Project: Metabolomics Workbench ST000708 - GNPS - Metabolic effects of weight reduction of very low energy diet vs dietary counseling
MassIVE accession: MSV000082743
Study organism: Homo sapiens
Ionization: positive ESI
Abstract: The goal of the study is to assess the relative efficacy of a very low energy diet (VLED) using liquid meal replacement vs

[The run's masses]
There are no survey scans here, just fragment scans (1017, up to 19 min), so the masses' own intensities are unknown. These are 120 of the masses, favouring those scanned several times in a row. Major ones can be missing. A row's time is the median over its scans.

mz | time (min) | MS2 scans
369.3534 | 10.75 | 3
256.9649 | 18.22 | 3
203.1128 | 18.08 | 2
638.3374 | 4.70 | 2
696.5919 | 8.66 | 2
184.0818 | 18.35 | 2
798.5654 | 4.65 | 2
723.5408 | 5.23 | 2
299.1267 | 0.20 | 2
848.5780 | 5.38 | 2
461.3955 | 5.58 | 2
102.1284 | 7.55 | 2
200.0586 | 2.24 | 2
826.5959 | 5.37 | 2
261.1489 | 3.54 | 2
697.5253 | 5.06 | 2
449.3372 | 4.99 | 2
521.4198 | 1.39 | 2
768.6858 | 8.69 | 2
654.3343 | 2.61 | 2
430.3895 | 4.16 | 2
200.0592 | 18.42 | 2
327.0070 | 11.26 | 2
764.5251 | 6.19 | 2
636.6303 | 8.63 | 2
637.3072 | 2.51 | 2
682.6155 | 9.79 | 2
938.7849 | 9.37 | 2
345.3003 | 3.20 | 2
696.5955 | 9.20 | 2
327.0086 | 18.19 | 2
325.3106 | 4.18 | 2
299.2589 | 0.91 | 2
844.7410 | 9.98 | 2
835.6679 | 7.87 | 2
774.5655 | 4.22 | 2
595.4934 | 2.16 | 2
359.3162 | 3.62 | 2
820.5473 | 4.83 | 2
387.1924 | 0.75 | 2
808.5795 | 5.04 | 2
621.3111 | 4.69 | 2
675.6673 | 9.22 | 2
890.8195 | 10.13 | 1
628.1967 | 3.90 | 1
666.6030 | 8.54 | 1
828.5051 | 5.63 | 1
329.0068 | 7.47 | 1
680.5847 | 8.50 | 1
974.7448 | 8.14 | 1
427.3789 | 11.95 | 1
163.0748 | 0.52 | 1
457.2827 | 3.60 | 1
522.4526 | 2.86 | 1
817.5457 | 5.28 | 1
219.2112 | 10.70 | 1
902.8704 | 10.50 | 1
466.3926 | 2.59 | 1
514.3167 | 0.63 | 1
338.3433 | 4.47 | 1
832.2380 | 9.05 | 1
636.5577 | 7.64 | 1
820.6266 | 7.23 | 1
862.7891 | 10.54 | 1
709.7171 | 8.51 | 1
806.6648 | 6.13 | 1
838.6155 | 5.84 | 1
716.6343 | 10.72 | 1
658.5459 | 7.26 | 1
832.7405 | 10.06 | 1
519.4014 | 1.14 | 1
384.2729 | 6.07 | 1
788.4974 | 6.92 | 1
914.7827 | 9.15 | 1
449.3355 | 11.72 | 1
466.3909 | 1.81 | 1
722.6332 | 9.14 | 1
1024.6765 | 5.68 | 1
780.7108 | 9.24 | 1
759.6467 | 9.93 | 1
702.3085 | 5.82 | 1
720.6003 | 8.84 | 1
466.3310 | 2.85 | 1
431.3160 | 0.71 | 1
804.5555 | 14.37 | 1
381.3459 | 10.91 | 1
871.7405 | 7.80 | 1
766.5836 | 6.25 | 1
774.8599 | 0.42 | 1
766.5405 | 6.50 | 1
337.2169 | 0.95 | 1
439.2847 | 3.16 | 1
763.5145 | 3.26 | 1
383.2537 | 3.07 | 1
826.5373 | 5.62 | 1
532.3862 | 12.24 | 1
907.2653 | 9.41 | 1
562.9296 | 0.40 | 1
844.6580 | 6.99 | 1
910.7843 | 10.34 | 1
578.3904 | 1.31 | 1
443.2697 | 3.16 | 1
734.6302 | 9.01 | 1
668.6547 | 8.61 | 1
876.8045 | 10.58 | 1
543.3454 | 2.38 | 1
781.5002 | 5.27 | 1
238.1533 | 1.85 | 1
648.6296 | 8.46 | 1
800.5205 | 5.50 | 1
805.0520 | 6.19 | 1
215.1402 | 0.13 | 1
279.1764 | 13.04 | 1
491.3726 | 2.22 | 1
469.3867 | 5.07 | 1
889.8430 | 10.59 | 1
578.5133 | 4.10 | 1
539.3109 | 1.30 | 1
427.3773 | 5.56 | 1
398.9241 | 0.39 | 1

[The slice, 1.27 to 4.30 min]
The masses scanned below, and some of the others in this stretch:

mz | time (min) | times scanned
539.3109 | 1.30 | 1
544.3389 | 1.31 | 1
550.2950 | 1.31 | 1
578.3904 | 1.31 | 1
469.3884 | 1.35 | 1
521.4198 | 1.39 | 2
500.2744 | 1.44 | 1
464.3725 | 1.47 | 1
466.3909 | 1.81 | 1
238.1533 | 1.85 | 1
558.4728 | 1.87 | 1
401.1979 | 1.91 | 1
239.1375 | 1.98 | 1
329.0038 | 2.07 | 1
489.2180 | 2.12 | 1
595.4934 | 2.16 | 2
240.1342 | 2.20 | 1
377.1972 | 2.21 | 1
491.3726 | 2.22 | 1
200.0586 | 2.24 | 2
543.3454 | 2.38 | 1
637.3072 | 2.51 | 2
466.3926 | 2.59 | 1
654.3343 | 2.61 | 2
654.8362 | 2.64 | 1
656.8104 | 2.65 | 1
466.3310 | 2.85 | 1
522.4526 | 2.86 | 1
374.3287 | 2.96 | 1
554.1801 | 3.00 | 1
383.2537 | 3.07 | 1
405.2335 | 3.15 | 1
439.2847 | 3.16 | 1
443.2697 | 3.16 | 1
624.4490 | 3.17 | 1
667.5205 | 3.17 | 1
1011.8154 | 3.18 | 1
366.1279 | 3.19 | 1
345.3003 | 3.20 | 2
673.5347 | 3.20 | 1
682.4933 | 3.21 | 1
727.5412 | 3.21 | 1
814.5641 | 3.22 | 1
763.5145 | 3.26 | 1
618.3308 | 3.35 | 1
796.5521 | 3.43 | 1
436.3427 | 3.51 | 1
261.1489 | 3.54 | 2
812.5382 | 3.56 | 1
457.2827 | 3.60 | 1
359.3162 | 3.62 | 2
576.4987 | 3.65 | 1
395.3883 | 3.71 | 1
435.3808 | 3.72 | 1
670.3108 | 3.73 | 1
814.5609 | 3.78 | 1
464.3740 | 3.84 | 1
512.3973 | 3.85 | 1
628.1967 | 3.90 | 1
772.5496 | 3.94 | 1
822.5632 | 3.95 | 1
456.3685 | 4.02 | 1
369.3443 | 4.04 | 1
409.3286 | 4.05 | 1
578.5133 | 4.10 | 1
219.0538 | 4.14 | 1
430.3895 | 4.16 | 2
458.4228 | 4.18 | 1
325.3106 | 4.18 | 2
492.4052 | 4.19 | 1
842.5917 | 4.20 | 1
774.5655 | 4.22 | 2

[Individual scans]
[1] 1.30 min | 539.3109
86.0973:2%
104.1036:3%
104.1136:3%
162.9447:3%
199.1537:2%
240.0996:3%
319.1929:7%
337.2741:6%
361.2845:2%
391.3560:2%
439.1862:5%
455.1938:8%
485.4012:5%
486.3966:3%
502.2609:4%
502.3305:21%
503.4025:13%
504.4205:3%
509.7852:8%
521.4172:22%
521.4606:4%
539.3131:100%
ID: Fragments with one fitting formula: 86.0973 C5H12N+. No formula scored well. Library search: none.

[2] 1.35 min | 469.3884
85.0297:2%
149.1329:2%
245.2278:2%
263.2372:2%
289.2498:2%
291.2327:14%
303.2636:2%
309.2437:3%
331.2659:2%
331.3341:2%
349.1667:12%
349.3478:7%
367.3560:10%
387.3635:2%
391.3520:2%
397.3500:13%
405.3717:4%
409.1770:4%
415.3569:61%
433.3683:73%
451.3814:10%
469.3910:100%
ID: Likely formula C28H52O5 ([M+H]+, ion C28H53O5+). Confidence 0.87.
Peak assignments:
  469.3910 = precursor
  433.3683 = C28H49O3+ loss of 2 H2O
  415.3569 = C28H47O2+ loss of 3 H2O
  405.3717 = C27H49O2+ loss of CH2O2 + H2O
  367.3560 = C24H47O2+
  349.3478 = C24H45O+
  309.2437 = C19H33O3+

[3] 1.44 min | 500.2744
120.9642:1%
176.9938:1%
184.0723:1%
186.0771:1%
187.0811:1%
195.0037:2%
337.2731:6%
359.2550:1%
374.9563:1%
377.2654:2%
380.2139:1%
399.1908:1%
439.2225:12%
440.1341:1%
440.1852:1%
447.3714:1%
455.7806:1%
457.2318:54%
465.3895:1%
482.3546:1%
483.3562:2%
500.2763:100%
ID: A weak lead: LPE 18:2, C23H44NO7P, [M+Na]+. Confidence 0.51.
Peak assignments:
  500.2763 = precursor
  457.2318 = C21H39NaO7P+ loss of C2H5N
  439.2225 = C21H37NaO6P+ loss of C2H7NO

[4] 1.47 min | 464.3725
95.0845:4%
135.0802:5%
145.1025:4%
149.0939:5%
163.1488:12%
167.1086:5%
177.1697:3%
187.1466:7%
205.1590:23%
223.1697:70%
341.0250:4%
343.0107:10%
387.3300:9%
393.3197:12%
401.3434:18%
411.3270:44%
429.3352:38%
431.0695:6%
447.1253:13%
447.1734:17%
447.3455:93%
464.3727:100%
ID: Likely formula C28H46O4 ([M+NH4]+, ion C28H50NO4+). Confidence 0.76.
Peak assignments:
  464.3727 = precursor
  447.3455 = C28H47O4+ loss of NH3
  429.3352 = C28H45O3+ loss of H2O + NH3
  411.3270 = C28H43O2+ loss of 2 H2O + NH3
  401.3434 = C27H45O2+ loss of CH5NO2
  223.1697 = C14H23O2+
  205.1590 = C14H21O+
  163.1488 = C12H19+
  135.0802 = C9H11O+

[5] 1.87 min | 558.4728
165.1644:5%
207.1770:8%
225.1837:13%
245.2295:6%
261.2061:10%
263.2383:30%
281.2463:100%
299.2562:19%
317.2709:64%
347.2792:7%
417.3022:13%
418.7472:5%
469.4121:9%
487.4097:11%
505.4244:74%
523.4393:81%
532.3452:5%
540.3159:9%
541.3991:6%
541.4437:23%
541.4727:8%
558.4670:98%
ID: Losses from the precursor: NH3 to 541.4437. Fragments with one fitting formula: 165.1644 C12H21+. No formula scored well. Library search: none.

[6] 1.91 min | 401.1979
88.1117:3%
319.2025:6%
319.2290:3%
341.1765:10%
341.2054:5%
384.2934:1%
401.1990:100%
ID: Losses from the precursor: C2H4O2 to 341.1765. Fragments with one fitting formula: 88.1117 C5H14N+. No formula scored well. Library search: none.

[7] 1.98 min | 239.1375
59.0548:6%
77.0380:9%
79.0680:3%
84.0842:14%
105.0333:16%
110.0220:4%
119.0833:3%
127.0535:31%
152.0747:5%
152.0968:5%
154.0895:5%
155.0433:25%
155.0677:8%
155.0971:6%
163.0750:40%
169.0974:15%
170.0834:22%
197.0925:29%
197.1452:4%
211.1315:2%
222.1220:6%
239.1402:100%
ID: Fragments with one fitting formula: 169.0974 C8H13N2O2+, 77.0380 C6H5+. No formula scored well. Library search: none.

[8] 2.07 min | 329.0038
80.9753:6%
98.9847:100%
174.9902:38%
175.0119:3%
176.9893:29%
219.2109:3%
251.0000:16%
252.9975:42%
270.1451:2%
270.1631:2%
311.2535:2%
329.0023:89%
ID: No formula scored well. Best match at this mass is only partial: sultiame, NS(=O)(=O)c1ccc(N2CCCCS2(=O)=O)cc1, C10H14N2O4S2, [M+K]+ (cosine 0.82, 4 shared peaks).

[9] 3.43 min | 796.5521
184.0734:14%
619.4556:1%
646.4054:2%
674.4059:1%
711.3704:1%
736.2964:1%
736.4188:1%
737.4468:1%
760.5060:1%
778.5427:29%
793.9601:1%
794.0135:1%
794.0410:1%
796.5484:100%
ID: Likely formula C44H78NO9P ([M+H]+, ion C44H79NO9P+). Confidence 0.81. Likely class: Glycerophospholipids.
Peak assignments:
  796.5484 = precursor
  778.5427 = C44H77NO8P+ loss of H2O
  646.4054 = C33H61NO9P+
  184.0734 = C5H15NO4P+

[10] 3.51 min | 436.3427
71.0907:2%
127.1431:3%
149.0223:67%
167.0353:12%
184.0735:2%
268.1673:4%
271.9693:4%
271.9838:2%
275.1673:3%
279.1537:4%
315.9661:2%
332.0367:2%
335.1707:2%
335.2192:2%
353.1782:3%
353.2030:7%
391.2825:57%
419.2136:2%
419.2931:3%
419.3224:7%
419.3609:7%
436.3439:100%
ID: Tentative composition C26H46NO4+. This scan alone may not settle the call.

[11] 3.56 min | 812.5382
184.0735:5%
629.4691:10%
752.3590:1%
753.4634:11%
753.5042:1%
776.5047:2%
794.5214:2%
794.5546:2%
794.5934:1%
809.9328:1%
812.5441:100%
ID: Tentative composition C42H80NNaO10P+. Another ion of the same compound would help confirm this.

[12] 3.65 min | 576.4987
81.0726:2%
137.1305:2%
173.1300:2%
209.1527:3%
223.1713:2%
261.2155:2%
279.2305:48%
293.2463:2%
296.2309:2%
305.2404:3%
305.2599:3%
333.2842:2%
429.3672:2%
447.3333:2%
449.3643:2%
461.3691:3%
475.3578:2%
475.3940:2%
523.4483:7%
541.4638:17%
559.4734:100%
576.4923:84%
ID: Candidate ion formulas, none certain: C36H66NO4+, score 0.90. The first would be C36H62O4 as [M+NH4]+. If C36H66NO4+: peaks explained: 559.4734 C36H63O4+, 541.4638 C36H61O3+, 279.2305 C18H31O2+. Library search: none.

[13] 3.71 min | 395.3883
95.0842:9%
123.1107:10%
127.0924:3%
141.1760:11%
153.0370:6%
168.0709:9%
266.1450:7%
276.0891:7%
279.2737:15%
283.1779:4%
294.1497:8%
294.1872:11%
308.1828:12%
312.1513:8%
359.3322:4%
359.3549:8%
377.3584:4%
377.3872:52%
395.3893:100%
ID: Tentative composition C26H51O2+. This scan alone may not settle the call.

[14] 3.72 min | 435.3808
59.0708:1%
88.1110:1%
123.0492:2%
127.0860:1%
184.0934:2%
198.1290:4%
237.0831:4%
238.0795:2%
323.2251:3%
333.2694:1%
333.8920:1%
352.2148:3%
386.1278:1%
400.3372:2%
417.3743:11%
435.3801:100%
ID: Tentative composition C26H52NaO3+. Another ion of the same compound would help confirm this.

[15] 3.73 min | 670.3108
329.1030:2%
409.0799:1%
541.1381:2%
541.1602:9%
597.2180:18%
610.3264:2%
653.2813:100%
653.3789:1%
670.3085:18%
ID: Losses from the precursor: NH3 to 653.2813. Candidate ion formulas, none certain: C36H45N3NaO8+, score 0.44; C36H43F3N3O6+, score 0.11. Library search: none.

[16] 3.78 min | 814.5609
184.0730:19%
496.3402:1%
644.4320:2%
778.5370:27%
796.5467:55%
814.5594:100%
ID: Tentative composition C44H81NO10P+. Confidence 0.83. Likely class: Glycerophospholipids.
Peak assignments:
  814.5594 = precursor
  796.5467 = C44H79NO9P+ loss of H2O
  778.5370 = C44H77NO8P+ loss of 2 H2O
  184.0730 = C5H15NO4P+

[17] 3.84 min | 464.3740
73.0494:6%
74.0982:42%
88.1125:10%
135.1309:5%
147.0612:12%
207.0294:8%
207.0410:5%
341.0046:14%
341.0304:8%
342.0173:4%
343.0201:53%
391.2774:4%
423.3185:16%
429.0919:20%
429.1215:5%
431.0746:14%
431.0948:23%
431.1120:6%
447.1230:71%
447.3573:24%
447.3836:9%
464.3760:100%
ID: Tentative composition C28H50NO4+. This scan alone may not settle the call. Much of the strong signal is not assigned to this ion.

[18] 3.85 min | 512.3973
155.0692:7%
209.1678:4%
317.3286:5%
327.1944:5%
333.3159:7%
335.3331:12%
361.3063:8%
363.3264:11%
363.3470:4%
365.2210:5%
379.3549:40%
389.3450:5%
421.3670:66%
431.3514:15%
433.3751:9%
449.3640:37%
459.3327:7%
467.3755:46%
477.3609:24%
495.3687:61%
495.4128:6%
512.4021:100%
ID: Losses from the precursor: NH3 to 495.3687, H2O + NH3 to 477.3609, CH3NO to 467.3755. Candidate ion formulas, none certain: C28H55N3O3P+, score 0.10. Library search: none.

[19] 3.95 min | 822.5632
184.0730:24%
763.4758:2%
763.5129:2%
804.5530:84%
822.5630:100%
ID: Likely the lipid PC 38:6;O (C46H80NO9P, [M+H]+). Confidence 0.83.
Peak assignments:
  822.5630 = precursor
  804.5530 = C46H79NO8P+ loss of H2O
  184.0730 = C5H15NO4P+

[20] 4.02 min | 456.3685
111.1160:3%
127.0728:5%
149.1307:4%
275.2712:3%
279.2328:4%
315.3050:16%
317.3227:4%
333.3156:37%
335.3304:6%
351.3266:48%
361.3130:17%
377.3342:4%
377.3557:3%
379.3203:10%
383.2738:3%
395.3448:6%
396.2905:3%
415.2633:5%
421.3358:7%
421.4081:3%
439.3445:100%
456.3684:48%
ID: The ion is C26H50NO5+. This scan alone may not settle the call.

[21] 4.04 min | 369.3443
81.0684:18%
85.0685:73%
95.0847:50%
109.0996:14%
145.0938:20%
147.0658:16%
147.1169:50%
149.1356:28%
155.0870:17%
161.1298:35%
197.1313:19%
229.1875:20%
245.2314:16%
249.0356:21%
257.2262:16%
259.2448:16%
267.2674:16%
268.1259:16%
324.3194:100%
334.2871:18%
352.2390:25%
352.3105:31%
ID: Fragments with one fitting formula: 147.1169 C11H15+, 95.0847 C7H11+. No formula scored well. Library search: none.

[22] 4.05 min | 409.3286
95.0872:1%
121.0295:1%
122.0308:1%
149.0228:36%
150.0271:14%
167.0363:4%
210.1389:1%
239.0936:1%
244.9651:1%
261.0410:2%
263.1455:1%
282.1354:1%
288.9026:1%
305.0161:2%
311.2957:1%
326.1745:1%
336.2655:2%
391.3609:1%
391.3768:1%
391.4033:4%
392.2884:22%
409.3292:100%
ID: Tentative composition C23H46NaO4+. Another ion of the same compound would help confirm this.

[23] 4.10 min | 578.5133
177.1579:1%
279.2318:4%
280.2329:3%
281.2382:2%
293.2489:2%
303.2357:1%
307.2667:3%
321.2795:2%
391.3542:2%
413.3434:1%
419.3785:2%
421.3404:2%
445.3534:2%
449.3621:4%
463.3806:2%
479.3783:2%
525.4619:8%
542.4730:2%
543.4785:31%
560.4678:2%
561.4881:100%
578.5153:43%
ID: Likely formula C36H64O4 ([M+NH4]+, ion C36H68NO4+). Confidence 0.86. Likely class: Fatty Acyls.
Peak assignments:
  578.5153 = precursor
  561.4881 = C36H65O4+ loss of NH3
  543.4785 = C36H63O3+ loss of H2O + NH3
  449.3621 = C28H49O4+

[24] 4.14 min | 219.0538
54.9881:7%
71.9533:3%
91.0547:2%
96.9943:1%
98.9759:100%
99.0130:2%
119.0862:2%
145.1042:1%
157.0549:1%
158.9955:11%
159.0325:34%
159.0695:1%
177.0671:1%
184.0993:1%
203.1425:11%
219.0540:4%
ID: Likely metal adduct ion. Confidence 0.60.

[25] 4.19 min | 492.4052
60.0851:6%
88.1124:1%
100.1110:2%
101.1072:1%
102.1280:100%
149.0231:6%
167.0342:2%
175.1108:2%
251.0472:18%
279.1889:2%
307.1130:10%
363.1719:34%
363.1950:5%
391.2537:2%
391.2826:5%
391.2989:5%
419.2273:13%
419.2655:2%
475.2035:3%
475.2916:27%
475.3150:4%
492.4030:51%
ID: Tentative composition C28H55NNaO4+. Another ion of the same compound would help confirm this.

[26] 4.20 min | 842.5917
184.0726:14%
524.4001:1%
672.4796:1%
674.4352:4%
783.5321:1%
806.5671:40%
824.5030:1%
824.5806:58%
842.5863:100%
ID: Losses from the precursor: H2O to 824.5806, 2 H2O to 806.5671. No formula scored well. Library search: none.

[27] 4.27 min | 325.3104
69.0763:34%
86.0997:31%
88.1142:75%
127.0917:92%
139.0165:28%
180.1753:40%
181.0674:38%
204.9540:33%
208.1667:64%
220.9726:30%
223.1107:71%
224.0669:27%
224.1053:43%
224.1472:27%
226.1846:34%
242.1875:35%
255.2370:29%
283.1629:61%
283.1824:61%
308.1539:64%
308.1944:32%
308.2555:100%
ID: Tentative composition C21H41O2+. This scan alone may not settle the call.

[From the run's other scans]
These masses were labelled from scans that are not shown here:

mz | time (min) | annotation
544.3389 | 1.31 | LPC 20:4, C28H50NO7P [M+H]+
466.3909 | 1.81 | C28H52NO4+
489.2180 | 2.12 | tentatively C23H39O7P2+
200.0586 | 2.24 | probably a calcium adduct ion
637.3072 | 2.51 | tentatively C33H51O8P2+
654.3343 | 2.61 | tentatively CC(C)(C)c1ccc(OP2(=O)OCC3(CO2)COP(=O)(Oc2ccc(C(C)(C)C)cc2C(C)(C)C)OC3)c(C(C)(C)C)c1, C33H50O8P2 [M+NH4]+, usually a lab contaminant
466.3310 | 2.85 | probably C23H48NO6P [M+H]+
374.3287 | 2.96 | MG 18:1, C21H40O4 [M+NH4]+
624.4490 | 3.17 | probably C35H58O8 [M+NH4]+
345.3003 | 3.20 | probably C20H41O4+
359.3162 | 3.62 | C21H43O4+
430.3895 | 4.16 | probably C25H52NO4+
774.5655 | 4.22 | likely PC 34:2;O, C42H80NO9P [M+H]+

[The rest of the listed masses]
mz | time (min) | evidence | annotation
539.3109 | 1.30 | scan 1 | no label
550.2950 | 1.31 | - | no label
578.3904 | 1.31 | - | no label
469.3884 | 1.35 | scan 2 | probably C28H52O5 [M+H]+
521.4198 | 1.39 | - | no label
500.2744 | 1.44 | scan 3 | tentatively LPE 18:2, C23H44NO7P [M+Na]+
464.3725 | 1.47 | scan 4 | probably C28H46O4 [M+NH4]+
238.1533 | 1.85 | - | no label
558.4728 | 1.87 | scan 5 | no label
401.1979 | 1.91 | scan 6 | no label
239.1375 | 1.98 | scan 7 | no label
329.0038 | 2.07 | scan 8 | no label
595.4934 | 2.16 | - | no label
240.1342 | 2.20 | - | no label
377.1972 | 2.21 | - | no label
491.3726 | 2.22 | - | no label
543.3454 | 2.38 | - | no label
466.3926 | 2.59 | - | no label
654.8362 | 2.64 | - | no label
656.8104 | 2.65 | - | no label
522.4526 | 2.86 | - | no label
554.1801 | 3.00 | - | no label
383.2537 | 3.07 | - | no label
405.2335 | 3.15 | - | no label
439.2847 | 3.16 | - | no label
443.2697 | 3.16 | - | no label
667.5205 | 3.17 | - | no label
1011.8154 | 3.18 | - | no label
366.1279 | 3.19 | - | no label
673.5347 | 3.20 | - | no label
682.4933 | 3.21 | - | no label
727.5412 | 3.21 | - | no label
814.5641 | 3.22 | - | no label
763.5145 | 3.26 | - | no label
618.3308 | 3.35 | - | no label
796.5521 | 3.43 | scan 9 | probably C44H78NO9P [M+H]+
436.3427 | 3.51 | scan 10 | tentatively C26H46NO4+
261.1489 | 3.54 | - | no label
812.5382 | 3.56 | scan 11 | tentatively C42H80NNaO10P+
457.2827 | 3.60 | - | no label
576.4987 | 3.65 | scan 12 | no label
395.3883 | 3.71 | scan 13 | tentatively C26H51O2+
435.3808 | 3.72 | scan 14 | tentatively C26H52NaO3+
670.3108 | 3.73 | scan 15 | no label
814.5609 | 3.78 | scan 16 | tentatively C44H81NO10P+
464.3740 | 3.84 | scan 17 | tentatively C28H50NO4+ (the spectrum may be mixed)
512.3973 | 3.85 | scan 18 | no label
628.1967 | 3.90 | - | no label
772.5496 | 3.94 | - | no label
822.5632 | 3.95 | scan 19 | likely PC 38:6;O, C46H80NO9P [M+H]+
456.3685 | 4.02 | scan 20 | probably C26H50NO5+
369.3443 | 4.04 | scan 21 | no label
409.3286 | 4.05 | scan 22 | tentatively C23H46NaO4+
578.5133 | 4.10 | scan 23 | probably C36H64O4 [M+NH4]+
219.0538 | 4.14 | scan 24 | probably a metal adduct ion
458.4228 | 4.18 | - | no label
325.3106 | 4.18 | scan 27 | tentatively C21H41O2+
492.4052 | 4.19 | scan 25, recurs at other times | tentatively C28H55NNaO4+ (perhaps background, or a peak's tail)
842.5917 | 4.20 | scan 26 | no label